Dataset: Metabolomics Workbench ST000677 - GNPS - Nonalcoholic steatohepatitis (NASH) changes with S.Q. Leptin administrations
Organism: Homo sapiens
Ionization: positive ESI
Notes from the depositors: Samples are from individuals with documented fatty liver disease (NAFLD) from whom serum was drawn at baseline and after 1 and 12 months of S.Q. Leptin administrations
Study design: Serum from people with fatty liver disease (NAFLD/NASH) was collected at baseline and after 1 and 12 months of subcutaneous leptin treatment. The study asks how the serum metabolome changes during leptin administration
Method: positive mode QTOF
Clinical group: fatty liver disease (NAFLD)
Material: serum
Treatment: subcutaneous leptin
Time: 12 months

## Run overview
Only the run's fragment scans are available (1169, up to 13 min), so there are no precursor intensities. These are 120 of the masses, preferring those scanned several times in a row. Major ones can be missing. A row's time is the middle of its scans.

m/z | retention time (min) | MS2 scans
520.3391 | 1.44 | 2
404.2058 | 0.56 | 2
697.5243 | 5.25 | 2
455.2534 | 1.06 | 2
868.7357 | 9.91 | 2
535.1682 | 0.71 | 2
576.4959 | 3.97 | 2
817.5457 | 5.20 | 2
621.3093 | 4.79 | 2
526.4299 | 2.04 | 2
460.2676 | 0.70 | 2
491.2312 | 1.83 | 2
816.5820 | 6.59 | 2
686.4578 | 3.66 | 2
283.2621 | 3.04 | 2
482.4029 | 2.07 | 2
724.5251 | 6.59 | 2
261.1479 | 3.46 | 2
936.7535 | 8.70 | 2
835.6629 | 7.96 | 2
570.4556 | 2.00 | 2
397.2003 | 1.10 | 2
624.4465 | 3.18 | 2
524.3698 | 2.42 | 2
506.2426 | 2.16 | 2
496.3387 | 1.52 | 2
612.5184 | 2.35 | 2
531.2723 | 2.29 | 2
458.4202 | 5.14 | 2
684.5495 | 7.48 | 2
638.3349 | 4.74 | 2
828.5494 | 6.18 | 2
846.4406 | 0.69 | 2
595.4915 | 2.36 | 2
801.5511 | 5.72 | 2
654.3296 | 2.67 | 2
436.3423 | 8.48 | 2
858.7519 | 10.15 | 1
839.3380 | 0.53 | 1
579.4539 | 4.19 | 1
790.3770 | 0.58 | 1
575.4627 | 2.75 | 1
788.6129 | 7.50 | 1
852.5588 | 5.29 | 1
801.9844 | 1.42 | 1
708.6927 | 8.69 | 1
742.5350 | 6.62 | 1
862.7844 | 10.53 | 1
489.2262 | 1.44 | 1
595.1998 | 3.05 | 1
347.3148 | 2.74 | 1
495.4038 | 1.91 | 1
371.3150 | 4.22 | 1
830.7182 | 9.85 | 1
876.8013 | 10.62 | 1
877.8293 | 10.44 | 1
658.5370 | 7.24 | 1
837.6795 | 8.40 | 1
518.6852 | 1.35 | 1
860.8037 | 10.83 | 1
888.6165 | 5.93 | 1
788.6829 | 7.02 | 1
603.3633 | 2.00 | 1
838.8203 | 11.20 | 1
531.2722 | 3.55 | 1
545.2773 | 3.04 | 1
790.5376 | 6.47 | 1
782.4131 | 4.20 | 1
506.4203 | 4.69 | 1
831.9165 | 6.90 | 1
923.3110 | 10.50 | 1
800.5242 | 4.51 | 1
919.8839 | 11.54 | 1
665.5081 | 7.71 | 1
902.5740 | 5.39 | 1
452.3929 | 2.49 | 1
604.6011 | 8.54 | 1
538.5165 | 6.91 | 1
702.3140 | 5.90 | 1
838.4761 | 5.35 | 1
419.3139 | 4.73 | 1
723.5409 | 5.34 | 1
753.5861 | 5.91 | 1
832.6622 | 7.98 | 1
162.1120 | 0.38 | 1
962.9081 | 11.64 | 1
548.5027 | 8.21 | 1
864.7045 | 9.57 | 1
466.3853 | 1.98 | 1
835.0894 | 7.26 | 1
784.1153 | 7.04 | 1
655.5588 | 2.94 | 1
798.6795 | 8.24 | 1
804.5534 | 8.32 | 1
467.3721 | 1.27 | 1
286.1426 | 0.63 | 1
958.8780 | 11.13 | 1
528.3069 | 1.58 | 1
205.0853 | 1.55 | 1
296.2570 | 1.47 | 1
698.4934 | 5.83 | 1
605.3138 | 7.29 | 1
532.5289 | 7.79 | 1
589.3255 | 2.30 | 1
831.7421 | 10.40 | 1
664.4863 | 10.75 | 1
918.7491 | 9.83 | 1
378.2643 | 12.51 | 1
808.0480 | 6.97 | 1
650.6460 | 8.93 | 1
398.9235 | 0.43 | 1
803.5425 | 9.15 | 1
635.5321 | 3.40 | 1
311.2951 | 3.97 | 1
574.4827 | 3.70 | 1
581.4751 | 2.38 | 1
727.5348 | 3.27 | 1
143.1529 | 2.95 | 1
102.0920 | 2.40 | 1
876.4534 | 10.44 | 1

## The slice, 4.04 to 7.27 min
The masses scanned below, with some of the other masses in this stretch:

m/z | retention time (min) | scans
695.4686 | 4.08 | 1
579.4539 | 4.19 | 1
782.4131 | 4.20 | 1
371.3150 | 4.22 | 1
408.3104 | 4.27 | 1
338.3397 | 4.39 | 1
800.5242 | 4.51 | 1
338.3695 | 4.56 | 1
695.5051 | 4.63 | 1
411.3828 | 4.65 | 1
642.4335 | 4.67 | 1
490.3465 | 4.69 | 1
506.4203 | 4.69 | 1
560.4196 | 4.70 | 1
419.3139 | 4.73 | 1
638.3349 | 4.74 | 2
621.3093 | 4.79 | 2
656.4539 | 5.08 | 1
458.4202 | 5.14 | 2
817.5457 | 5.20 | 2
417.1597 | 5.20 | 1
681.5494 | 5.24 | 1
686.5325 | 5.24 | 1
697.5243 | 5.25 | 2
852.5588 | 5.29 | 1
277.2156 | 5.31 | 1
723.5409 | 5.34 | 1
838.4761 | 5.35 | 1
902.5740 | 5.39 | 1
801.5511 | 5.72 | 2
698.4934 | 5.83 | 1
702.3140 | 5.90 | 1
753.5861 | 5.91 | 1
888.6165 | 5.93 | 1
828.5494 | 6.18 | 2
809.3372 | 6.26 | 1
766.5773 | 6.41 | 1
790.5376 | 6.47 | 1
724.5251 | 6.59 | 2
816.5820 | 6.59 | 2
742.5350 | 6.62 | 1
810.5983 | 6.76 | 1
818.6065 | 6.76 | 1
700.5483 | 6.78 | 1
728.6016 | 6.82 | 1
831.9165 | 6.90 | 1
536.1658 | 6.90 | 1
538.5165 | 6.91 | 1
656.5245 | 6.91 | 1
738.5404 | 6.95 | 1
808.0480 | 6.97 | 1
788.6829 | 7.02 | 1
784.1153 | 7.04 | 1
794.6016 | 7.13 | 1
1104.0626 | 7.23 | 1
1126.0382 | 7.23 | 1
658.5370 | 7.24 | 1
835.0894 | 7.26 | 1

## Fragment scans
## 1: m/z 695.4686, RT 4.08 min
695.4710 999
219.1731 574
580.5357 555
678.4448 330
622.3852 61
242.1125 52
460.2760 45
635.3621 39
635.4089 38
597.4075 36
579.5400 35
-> Mass differences fit NH3 to 678.4448. Best ion formula, uncertain: C40H63N4O6+.

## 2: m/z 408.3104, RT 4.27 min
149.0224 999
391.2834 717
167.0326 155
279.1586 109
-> Mass differences fit NH3 to 391.2834. C24H42NO4+; most likely C24H38O4 as [M+NH4]+. No structure assigned.

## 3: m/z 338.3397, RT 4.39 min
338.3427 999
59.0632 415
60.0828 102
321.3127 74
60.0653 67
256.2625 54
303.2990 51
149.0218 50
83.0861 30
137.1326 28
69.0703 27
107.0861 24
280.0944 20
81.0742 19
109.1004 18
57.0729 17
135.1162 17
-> Mass differences fit NH3 to 321.3127. Composition C22H44NO+; not identified further.

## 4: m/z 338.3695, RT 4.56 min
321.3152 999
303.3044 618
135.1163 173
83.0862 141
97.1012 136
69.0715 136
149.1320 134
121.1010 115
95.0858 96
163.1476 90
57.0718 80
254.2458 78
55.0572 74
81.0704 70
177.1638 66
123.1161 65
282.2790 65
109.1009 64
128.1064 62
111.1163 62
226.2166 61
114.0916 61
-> Small ions: 135.1163 C10H15+, 121.1010 C9H13+, 97.1012 C7H13+, 95.0858 C7H11+, 83.0862 C6H11+. No confident formula. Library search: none.

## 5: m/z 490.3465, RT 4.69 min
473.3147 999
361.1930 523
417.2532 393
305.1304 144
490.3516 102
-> Best ion formula, uncertain: C29H49NO3P+.

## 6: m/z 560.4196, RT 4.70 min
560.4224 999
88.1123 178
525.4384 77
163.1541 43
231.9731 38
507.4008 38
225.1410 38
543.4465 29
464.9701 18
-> Small ions: 163.1541 C6H19N4O+, 88.1123 C5H14N+. No confident formula. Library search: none.

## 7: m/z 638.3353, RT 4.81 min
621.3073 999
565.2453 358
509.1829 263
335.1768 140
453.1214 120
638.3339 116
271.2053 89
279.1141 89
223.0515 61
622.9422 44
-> Mass differences fit NH3 to 621.3073. Best ion formula, uncertain: C33H54NO7P2+.
Possible structures for C33H50O7P2 [M+NH4]+ (probability):
- CC(C)(C)c1ccc(OP2OCC3(CO2)COP(=O)(Oc2ccc(C(C)(C)C)cc2C(C)(C)C)OC3)c(C(C)(C)C)c1: 39%
- none of these: 61%

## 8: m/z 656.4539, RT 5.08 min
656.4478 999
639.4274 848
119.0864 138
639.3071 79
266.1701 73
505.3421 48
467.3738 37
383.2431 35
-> Mass differences fit NH3 to 639.4274. Small ions: 119.0864 C9H11+. No confident formula. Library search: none.

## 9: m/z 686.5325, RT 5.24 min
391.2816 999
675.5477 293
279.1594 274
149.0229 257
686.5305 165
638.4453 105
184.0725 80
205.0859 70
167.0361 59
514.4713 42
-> Candidate ion formulas, none certain: C42H72NO6+ 0.30. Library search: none.

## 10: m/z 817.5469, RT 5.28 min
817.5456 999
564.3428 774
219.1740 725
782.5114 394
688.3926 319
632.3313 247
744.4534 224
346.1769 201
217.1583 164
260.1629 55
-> Mass differences fit H2O + NH3 to 782.5114. C48H73N4O7+; most likely C48H69N3O7 as [M+NH4]+. No structure assigned.
Possible structures for C48H69N3O7 [M+NH4]+ (probability):
- CC(C)(C)c1cc(Cn2c(=O)n(Cc3cc(C(C)(C)C)c(O)c(C(C)(C)C)c3)c(=O)n(C(O)c3cc(C(C)(C)C)c(O)c(C(C)(C)C)c3)c2=O)cc(C(C)(C)C)c1O (in silico): 12%
- CC(C)(C)c1cc(Cn2c(=O)n(Cc3cc(C(C)(C)C)c(O)c(C(C)(C)C)c3)c(=O)n(Cc3cc(C(C)(C)C)c(O)c(C(C)(C)CO)c3)c2=O)cc(C(C)(C)C)c1O (in silico): 4%
- none of these: 84%

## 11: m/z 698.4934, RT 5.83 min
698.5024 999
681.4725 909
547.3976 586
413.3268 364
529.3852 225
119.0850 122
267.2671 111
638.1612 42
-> Best ion formula, uncertain: C42H68NO7+.
Possible structures for C42H64O7 [M+NH4]+ (probability):
- CCCCCCCCCCCCCCCCCC(=O)OCC(O)C1OC(c2ccc(C)c(C)c2)OC2COC(c3ccc(C)c(C)c3)OC21: 23%
- none of these: 77%

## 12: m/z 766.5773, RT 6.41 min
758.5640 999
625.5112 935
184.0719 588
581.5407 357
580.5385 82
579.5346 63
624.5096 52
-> Composition C44H81NO7P+; not identified further.

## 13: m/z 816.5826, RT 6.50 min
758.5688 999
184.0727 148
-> Best ion formula, uncertain: C48H83NO7P+. A better scan would help confirm this. Some main peaks are unassigned, so the spectrum may be mixed.

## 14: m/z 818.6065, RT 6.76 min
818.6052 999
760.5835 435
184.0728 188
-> Best ion formula, uncertain: C48H85NO7P+. A better scan would help confirm this.

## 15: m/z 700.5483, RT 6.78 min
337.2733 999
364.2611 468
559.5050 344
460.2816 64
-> Candidate ion formulas, none certain: C43H74NO6+ 0.41. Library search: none.

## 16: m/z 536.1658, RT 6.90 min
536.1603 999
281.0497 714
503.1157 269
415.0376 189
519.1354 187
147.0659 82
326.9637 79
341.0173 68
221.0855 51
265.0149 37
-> Reads as siloxane background ion.

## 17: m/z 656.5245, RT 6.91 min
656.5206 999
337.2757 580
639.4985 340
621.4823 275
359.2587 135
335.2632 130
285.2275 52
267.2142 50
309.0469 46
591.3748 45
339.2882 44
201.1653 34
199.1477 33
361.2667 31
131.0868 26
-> Mass differences fit NH3 to 639.4985. Composition C41H70NO5+; not identified further. Likely class: Glycerolipids. A better scan would help confirm this.

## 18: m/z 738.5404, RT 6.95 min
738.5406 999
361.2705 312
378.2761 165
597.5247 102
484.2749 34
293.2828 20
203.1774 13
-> Mass differences fit C2H8NO4P to 597.5247. Best ion formula, uncertain: C42H77NO7P+. This spectrum alone may not be enough to confirm it.

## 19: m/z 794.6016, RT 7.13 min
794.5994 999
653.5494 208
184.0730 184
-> C46H85NO7P+; most likely C46H84NO7P as [M+H]+. No structure assigned.

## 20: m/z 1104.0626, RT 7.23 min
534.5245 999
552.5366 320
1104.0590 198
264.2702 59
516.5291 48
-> Best ion formula, uncertain: C70H139N2O6+. Some main peaks are unassigned, so the spectrum may be mixed.

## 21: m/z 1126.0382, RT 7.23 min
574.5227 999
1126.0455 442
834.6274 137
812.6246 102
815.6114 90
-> Best ion formula, uncertain: C70H138N2NaO6+. Another ion of the same compound would help confirm this. Some main peaks are unassigned, so the spectrum may be mixed.

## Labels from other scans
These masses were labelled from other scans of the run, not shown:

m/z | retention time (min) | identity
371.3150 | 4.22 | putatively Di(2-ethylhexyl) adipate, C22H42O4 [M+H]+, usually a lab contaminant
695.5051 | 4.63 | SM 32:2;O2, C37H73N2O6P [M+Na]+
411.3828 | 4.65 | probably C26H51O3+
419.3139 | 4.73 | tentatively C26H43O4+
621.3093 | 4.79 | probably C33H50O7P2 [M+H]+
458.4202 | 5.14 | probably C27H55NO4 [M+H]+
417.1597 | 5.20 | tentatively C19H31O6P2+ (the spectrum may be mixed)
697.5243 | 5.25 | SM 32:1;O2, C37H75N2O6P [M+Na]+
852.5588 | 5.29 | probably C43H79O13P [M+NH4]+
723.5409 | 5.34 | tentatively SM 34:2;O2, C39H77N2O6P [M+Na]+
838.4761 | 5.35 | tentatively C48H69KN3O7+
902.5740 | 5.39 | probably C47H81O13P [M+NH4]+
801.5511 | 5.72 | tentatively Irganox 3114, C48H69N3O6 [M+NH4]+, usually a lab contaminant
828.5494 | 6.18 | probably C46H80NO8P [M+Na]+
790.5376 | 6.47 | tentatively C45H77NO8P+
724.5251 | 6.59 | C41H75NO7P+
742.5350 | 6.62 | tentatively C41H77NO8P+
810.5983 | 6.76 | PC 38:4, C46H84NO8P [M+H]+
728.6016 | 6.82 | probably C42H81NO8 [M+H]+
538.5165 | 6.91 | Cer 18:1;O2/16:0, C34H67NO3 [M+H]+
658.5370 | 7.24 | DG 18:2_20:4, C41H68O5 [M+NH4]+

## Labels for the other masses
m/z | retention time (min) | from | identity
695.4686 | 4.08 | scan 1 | tentatively C40H63N4O6+
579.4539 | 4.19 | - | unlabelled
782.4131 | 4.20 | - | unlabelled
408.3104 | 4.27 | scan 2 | probably C24H38O4 [M+NH4]+
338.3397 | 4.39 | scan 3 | probably C22H44NO+
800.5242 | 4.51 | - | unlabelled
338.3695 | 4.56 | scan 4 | unlabelled
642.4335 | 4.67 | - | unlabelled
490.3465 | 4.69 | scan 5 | tentatively C29H49NO3P+
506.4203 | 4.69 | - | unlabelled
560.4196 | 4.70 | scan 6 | unlabelled
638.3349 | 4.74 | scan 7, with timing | probably [M+NH4]+ of the molecule that gives 621.3093 (C33H50O7P2)
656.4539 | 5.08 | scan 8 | unlabelled
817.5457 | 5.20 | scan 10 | probably C48H69N3O7 [M+NH4]+
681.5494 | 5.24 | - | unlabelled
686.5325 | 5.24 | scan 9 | unlabelled
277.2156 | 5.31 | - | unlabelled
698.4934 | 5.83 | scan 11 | tentatively C42H68NO7+
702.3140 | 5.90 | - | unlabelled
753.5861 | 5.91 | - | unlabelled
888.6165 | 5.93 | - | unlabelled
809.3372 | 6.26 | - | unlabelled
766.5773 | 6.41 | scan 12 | C44H81NO7P+
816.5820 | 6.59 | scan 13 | tentatively C48H83NO7P+ (the spectrum may be mixed)
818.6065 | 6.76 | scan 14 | tentatively C48H85NO7P+
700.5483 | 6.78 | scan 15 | unlabelled
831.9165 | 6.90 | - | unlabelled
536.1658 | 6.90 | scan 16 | probably a siloxane background ion
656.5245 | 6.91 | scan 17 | probably C41H70NO5+
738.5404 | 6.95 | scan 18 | tentatively C42H77NO7P+
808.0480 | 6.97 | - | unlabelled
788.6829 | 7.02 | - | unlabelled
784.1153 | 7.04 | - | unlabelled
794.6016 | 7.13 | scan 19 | probably C46H84NO7P [M+H]+
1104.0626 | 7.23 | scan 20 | tentatively C70H139N2O6+ (the spectrum may be mixed)
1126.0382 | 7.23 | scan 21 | tentatively C70H138N2NaO6+ (the spectrum may be mixed)
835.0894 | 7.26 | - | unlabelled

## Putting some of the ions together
- At 4.79 min, 2 masses probably come from one molecule, C33H50O7P2: 621.3093 [M+H]+ and 638.3349 [M+NH4]+.